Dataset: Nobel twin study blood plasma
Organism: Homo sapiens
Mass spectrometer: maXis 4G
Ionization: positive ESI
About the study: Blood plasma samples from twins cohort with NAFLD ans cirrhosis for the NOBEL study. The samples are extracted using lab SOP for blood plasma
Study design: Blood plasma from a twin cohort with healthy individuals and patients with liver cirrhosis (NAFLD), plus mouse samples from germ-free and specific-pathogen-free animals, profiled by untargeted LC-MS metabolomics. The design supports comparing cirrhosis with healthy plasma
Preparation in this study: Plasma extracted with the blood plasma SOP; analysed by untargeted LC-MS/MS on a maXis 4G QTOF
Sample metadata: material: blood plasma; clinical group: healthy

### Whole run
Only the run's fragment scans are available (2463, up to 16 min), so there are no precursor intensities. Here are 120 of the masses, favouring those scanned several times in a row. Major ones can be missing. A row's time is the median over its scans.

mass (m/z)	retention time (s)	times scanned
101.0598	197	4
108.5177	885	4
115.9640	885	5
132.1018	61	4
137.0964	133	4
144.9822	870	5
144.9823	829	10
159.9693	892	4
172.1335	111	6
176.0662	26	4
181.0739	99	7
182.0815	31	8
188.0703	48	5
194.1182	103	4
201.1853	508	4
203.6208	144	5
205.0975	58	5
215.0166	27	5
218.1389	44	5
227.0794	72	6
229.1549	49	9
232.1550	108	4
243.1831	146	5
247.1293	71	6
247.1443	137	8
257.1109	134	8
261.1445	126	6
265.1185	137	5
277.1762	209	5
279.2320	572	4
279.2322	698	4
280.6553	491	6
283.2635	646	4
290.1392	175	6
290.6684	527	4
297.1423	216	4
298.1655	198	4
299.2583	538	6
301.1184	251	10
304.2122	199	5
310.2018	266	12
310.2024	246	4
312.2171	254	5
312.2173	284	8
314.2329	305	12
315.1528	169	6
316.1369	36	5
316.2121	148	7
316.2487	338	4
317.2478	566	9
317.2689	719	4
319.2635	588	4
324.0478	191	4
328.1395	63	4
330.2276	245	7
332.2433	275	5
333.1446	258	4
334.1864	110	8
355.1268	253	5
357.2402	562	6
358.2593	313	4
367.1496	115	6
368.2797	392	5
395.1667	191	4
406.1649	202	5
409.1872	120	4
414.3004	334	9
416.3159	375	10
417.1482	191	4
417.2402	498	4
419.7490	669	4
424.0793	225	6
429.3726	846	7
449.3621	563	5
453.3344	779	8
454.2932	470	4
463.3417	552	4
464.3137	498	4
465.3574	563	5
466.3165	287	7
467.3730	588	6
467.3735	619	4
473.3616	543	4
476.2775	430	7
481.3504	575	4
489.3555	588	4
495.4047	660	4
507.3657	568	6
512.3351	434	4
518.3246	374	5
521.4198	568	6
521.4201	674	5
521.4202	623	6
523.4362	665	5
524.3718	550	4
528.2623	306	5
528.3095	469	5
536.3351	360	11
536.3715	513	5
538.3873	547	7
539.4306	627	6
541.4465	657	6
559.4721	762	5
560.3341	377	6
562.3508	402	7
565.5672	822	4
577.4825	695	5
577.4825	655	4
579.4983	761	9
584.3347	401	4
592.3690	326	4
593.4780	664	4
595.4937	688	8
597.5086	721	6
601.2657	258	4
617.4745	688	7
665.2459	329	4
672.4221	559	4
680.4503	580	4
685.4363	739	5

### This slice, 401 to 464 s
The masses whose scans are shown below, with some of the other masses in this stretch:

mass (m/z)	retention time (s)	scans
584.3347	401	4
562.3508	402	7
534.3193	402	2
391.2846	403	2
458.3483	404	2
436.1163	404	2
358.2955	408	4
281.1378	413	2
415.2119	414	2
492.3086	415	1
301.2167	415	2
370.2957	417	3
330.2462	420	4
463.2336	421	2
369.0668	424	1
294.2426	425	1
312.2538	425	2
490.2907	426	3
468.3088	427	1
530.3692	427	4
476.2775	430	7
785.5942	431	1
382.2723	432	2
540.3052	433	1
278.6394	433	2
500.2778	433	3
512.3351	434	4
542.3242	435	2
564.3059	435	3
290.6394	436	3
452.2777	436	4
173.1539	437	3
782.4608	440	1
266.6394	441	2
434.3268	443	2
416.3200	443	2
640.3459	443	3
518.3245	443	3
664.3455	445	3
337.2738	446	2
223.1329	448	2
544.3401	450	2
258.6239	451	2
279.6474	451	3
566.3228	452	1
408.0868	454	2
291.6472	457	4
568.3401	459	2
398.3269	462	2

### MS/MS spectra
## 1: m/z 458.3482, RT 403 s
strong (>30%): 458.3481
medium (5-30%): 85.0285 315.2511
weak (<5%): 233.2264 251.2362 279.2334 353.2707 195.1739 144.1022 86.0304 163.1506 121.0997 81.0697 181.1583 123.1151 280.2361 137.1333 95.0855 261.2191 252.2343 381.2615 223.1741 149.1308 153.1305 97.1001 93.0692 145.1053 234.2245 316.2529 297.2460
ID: Level 3: CAR 18:1;O2 | C25H47NO6 | [M+H]+.
Fragment ions:
- 81.0697 C6H9+
- 85.0285 C4H5O2+
- 93.0692 C7H9+
- 95.0855 C7H11+
- 137.1333 C10H17+
- 144.1022 C7H14NO2+
- 181.1583 C12H21O+
- 195.1739 C13H23O+
- 233.2264 C17H29+
- 353.2707 C24H35NO+•
- 458.3481 C25H48NO6+ precursor

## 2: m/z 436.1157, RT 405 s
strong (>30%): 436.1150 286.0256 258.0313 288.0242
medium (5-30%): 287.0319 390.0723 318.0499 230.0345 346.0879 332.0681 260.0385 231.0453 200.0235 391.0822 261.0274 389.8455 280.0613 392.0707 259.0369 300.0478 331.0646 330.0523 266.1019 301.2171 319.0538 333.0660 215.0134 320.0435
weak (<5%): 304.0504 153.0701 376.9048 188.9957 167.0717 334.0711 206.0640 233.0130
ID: Ion C21H23ClNO7+, likely [M+H]+ of C21H22ClNO7; structure open.

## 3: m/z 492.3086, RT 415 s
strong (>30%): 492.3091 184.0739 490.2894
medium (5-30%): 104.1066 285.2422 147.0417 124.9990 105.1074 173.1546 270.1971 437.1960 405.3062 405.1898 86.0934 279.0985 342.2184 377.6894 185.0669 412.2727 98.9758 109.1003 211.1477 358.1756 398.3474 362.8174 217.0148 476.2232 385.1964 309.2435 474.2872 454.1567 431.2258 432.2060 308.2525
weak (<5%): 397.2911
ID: Lipid: LPC 16:2 (C24H46NO7P, [M+H]+).
Fragment ions:
- 104.1066 C5H14NO+
- 173.1546 C10H21O2+
- 184.0739 C5H15NO4P+
- 211.1477 C16H19+
- 270.1971 C19H26O+•
- 279.0985 C11H20O6P+
- 285.2422 C17H33O3+
- 309.2435 C19H33O3+ loss of C5H14NO4P
- 342.2184 C18H33NO3P+ loss of C6H14O4
- 412.2727 C23H41O4P+•
- 492.3091 C24H47NO7P+ precursor

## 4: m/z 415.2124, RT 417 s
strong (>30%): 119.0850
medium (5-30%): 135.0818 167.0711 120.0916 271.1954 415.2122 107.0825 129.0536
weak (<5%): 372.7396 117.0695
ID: Composition C24H31O6+; not identified further. Estimated probability 0.95.
Fragment ions:
- 117.0695 C9H9+
- 119.0850 C9H11+
- 167.0711 C9H11O3+
- 415.2122 C24H31O6+ precursor

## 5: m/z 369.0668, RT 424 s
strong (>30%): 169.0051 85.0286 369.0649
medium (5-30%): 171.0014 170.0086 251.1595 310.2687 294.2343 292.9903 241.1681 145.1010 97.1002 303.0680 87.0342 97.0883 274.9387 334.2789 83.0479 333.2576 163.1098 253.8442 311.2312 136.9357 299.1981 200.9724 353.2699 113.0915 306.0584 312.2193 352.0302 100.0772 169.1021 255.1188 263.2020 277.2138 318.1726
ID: Tentative composition C21H15NaO3P+. May be an in-source fragment.

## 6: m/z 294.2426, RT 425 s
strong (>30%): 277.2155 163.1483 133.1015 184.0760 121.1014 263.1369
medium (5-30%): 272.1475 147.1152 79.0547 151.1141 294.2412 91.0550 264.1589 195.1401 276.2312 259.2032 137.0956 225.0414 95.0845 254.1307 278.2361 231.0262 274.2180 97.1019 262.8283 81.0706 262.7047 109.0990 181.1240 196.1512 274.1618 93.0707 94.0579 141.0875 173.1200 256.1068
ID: Losses from the precursor: NH3 to 277.2155, H2O to 276.2312. Formula candidates: C18H32NO2+, score 0.89. Top candidate: [M+H]+ of C18H31NO2. If C18H32NO2+: assigned ions: 277.2155 C18H29O2+, 163.1483 C12H19+, 137.0956 C9H13O+, 133.1015 C10H13+, 121.1014 C9H13+, 97.1019 C7H13+, 93.0707 C7H9+, 91.0550 C7H7+, 81.0706 C6H9+, 79.0547 C6H7+.

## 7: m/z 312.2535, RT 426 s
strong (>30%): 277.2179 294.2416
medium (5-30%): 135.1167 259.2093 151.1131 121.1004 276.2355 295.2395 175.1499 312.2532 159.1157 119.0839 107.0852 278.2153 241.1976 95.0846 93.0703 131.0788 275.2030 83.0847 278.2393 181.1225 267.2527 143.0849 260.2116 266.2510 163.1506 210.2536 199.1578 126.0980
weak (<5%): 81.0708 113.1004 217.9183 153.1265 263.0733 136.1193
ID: Composition C18H34NO3+; not identified further.

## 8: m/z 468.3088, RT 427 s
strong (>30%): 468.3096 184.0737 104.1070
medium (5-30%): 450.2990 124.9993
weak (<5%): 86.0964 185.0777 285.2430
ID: [M+H]+ of LPC 14:0, C22H46NO7P (rule-based lipid annotation). Branching and the place of the chain on the backbone are not determined.
Fragment ions:
- 86.0964 C5H12N+
- 104.1070 C5H14NO+
- 124.9993 C2H6O4P+
- 184.0737 C5H15NO4P+
- 285.2430 C17H33O3+ loss of C5H14NO4P
- 450.2990 C22H45NO6P+ loss of H2O
- 468.3096 C22H47NO7P+ precursor

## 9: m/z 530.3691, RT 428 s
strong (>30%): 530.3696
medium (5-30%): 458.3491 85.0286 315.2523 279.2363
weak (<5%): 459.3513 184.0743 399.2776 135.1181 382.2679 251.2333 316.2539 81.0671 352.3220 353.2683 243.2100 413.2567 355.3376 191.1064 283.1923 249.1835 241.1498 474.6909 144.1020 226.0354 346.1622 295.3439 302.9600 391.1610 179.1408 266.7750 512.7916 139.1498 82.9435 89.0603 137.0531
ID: By mass alone: 144.1020 C7H14NO2+, 89.0603 C4H9O2+, 85.0286 C4H5O2+.

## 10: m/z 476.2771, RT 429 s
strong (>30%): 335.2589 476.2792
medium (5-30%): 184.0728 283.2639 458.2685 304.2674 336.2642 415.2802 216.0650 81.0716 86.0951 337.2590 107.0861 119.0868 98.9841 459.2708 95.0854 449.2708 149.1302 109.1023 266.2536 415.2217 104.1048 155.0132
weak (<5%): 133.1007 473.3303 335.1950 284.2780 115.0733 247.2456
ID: Composition C23H43NO7P+; not identified further. Estimated probability 0.96. Class: Glycerophospholipids.
Fragment ions:
- 95.0854 C7H11+
- 98.9841 H4O4P+
- 107.0861 C8H11+
- 109.1023 C8H13+
- 133.1007 C10H13+
- 184.0728 C5H15NO4P+
- 216.0650 C12H10NO3+
- 283.2639 C18H35O2+ loss of C5H8NO5P
- 335.2589 C21H35O3+ loss of C2H8NO4P
- 458.2685 C23H41NO6P+ loss of H2O
- 476.2792 C23H43NO7P+ precursor

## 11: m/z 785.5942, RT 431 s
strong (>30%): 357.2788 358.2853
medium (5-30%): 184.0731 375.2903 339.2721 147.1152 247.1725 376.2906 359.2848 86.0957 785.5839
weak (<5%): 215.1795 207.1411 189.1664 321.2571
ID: Ion C48H81O8+, likely [M+H]+ of C48H80O8; structure open. Estimated probability 0.79.
Fragment ions:
- 215.1795 C16H23+
- 321.2571 C24H33+
- 357.2788 C24H37O2+
- 375.2903 C24H39O3+

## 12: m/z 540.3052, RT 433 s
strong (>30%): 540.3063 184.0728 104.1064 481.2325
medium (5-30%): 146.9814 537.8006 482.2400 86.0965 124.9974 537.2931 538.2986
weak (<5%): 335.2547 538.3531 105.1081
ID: Composition C26H48NNaO7P+; not identified further. Estimated probability 0.99. Class: Glycerophospholipids.
Fragment ions:
- 86.0965 C5H12N+
- 104.1064 C5H14NO+
- 146.9814 C2H5NaO4P+
- 481.2325 C23H39NaO7P+ loss of C3H9N
- 482.2400 C23H40NaO7P+•
- 540.3063 C26H48NNaO7P+ precursor

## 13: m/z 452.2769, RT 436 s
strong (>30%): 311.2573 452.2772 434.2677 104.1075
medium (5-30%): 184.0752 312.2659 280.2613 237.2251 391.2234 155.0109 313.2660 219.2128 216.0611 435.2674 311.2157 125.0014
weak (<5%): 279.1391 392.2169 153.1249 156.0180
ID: Composition C21H43NO7P+; not identified further. Estimated probability 1.00. Class: Glycerophospholipids.
Fragment ions:
- 104.1075 C5H14NO+
- 155.0109 C3H8O5P+
- 184.0752 C12H10NO+
- 311.2573 C19H35O3+ loss of C2H8NO4P
- 391.2234 C19H36O6P+ loss of C2H7NO
- 434.2677 C21H41NO6P+ loss of H2O
- 452.2772 C21H43NO7P+ precursor

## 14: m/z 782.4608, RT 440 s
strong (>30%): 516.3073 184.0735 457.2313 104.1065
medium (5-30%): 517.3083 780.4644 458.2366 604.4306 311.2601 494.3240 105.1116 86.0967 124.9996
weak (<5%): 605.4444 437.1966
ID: By mass alone: 104.1065 C5H14NO+, 86.0967 C5H12N+. Often a marker: 104.1065 (choline); isomers are possible.

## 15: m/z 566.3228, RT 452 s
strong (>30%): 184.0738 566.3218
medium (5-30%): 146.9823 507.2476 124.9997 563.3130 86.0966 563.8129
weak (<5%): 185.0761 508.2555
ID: Composition C28H50NNaO7P+; not identified further. Estimated probability 1.00. Class: Glycerophospholipids.
Fragment ions:
- 86.0966 C5H12N+
- 146.9823 C2H5NaO4P+
- 507.2476 C25H41NaO7P+ loss of C3H9N

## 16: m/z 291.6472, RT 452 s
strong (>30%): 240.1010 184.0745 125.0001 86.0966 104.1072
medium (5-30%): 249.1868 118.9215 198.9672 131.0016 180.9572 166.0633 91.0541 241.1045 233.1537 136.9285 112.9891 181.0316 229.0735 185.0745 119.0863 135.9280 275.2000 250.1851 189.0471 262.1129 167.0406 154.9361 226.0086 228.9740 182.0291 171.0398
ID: By mass alone: 91.0541 C7H7+, 86.0966 C5H12N+.

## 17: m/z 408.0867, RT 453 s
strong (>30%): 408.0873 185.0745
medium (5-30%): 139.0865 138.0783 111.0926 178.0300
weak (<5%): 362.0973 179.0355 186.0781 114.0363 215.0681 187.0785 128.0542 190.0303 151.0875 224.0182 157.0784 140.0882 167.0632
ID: Tentative composition C18H22N3O2S3+. Estimated probability 0.69.
Fragment ions:
- 111.0926 C6H11N2+
- 138.0783 C7H10N2O+•
- 139.0865 C7H11N2O+
- 151.0875 C8H11N2O+
- 167.0632 C8H11N2S+
- 185.0745 C8H13N2OS+
- 215.0681 C9H15N2S2+ loss of C9H7NO2S
- 408.0873 C18H22N3O2S3+ precursor
Structure candidates for C18H21N3O2S3 [M+H]+, most likely first:
- CN1C2SCC1(C)C(=O)N1C2CSC1C1CSC(c2ccccc2O)=N1 (in silico) (0.17)
- none of these (0.83)

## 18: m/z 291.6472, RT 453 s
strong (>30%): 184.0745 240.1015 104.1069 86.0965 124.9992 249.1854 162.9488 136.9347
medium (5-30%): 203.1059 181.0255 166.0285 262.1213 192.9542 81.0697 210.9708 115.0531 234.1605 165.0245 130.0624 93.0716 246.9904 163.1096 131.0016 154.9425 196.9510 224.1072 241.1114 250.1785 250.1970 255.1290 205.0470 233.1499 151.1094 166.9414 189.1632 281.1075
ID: By mass alone: 86.0965 C5H12N+, 81.0697 C6H9+.

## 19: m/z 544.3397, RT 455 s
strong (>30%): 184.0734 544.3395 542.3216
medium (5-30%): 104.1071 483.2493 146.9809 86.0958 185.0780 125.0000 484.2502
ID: Likely the lipid LPC 20:4 (C28H50NO7P, [M+H]+). Estimated probability 0.73.
Fragment ions:
- 86.0958 C5H12N+
- 104.1071 C5H14NO+
- 125.0000 C2H6O4P+
- 184.0734 C5H15NO4P+
- 544.3395 C28H51NO7P+ precursor

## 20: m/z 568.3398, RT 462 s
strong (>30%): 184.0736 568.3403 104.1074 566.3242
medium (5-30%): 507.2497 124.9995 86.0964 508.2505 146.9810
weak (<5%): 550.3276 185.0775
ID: Likely the lipid LPC 22:6 (C30H50NO7P, [M+H]+). Estimated probability 0.86.
Fragment ions:
- 86.0964 C5H12N+
- 104.1074 C5H14NO+
- 124.9995 C2H6O4P+
- 184.0736 C5H15NO4P+
- 568.3403 C30H51NO7P+ precursor

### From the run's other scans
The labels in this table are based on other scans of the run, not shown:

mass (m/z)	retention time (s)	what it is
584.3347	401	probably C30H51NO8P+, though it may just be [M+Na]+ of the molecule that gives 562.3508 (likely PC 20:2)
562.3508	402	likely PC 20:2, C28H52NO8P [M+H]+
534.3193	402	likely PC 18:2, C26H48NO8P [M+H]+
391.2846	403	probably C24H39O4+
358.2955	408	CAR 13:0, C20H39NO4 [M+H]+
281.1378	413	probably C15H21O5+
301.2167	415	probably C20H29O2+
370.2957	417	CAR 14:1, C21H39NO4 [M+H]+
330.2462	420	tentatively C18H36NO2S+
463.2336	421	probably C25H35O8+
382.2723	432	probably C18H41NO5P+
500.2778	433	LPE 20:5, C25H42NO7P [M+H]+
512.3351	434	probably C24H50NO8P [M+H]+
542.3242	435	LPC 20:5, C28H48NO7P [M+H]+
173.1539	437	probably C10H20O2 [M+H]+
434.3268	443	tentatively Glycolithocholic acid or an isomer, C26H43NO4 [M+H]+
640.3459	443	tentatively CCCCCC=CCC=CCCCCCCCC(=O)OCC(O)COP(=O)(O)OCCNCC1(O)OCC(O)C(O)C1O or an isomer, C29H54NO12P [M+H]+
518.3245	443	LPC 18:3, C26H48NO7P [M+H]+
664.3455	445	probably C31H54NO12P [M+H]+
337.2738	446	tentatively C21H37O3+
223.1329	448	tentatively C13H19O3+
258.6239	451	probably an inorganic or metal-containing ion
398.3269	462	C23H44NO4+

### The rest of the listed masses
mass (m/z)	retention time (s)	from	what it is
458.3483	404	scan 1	CAR 18:1;O2, C25H47NO6 [M+H]+
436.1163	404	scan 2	probably C21H22ClNO7 [M+H]+
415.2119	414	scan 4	C24H31O6+
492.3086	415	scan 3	LPC 16:2, C24H46NO7P [M+H]+
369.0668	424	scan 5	tentatively C21H15NaO3P+
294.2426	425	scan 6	unassigned
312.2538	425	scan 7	probably C18H34NO3+
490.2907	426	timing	probably [M+Na]+ of the molecule that gives 468.3088 (LPC 14:0)
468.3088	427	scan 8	LPC 14:0, C22H46NO7P [M+H]+
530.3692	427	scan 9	unassigned
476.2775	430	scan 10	C23H43NO7P+
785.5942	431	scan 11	probably C48H80O8 [M+H]+
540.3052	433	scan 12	C26H48NNaO7P+
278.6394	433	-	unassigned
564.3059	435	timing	probably [M+Na]+ of the molecule that gives 542.3242 (LPC 20:5)
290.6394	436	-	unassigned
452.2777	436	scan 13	C21H43NO7P+
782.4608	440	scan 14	unassigned
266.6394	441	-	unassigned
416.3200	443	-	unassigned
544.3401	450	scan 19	likely LPC 20:4, C28H50NO7P [M+H]+
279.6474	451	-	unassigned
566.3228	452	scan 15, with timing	probably [M+Na]+ of the molecule that gives 544.3401 (likely LPC 20:4)
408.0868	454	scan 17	tentatively C18H22N3O2S3+
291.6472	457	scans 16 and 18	unassigned
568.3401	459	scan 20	likely LPC 22:6, C30H50NO7P [M+H]+

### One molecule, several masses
- At 427 s, 2 masses probably come from one molecule, LPC 14:0 (C22H46NO7P): 468.3088 [M+H]+ and 490.2907 [M+Na]+.
- At 435 s, 2 masses probably come from one molecule, LPC 20:5 (C28H48NO7P): 542.3242 [M+H]+ and 564.3059 [M+Na]+.
- At 450 s, 2 masses probably come from one molecule, likely LPC 20:4 (C28H50NO7P): 544.3401 [M+H]+ and 566.3228 [M+Na]+.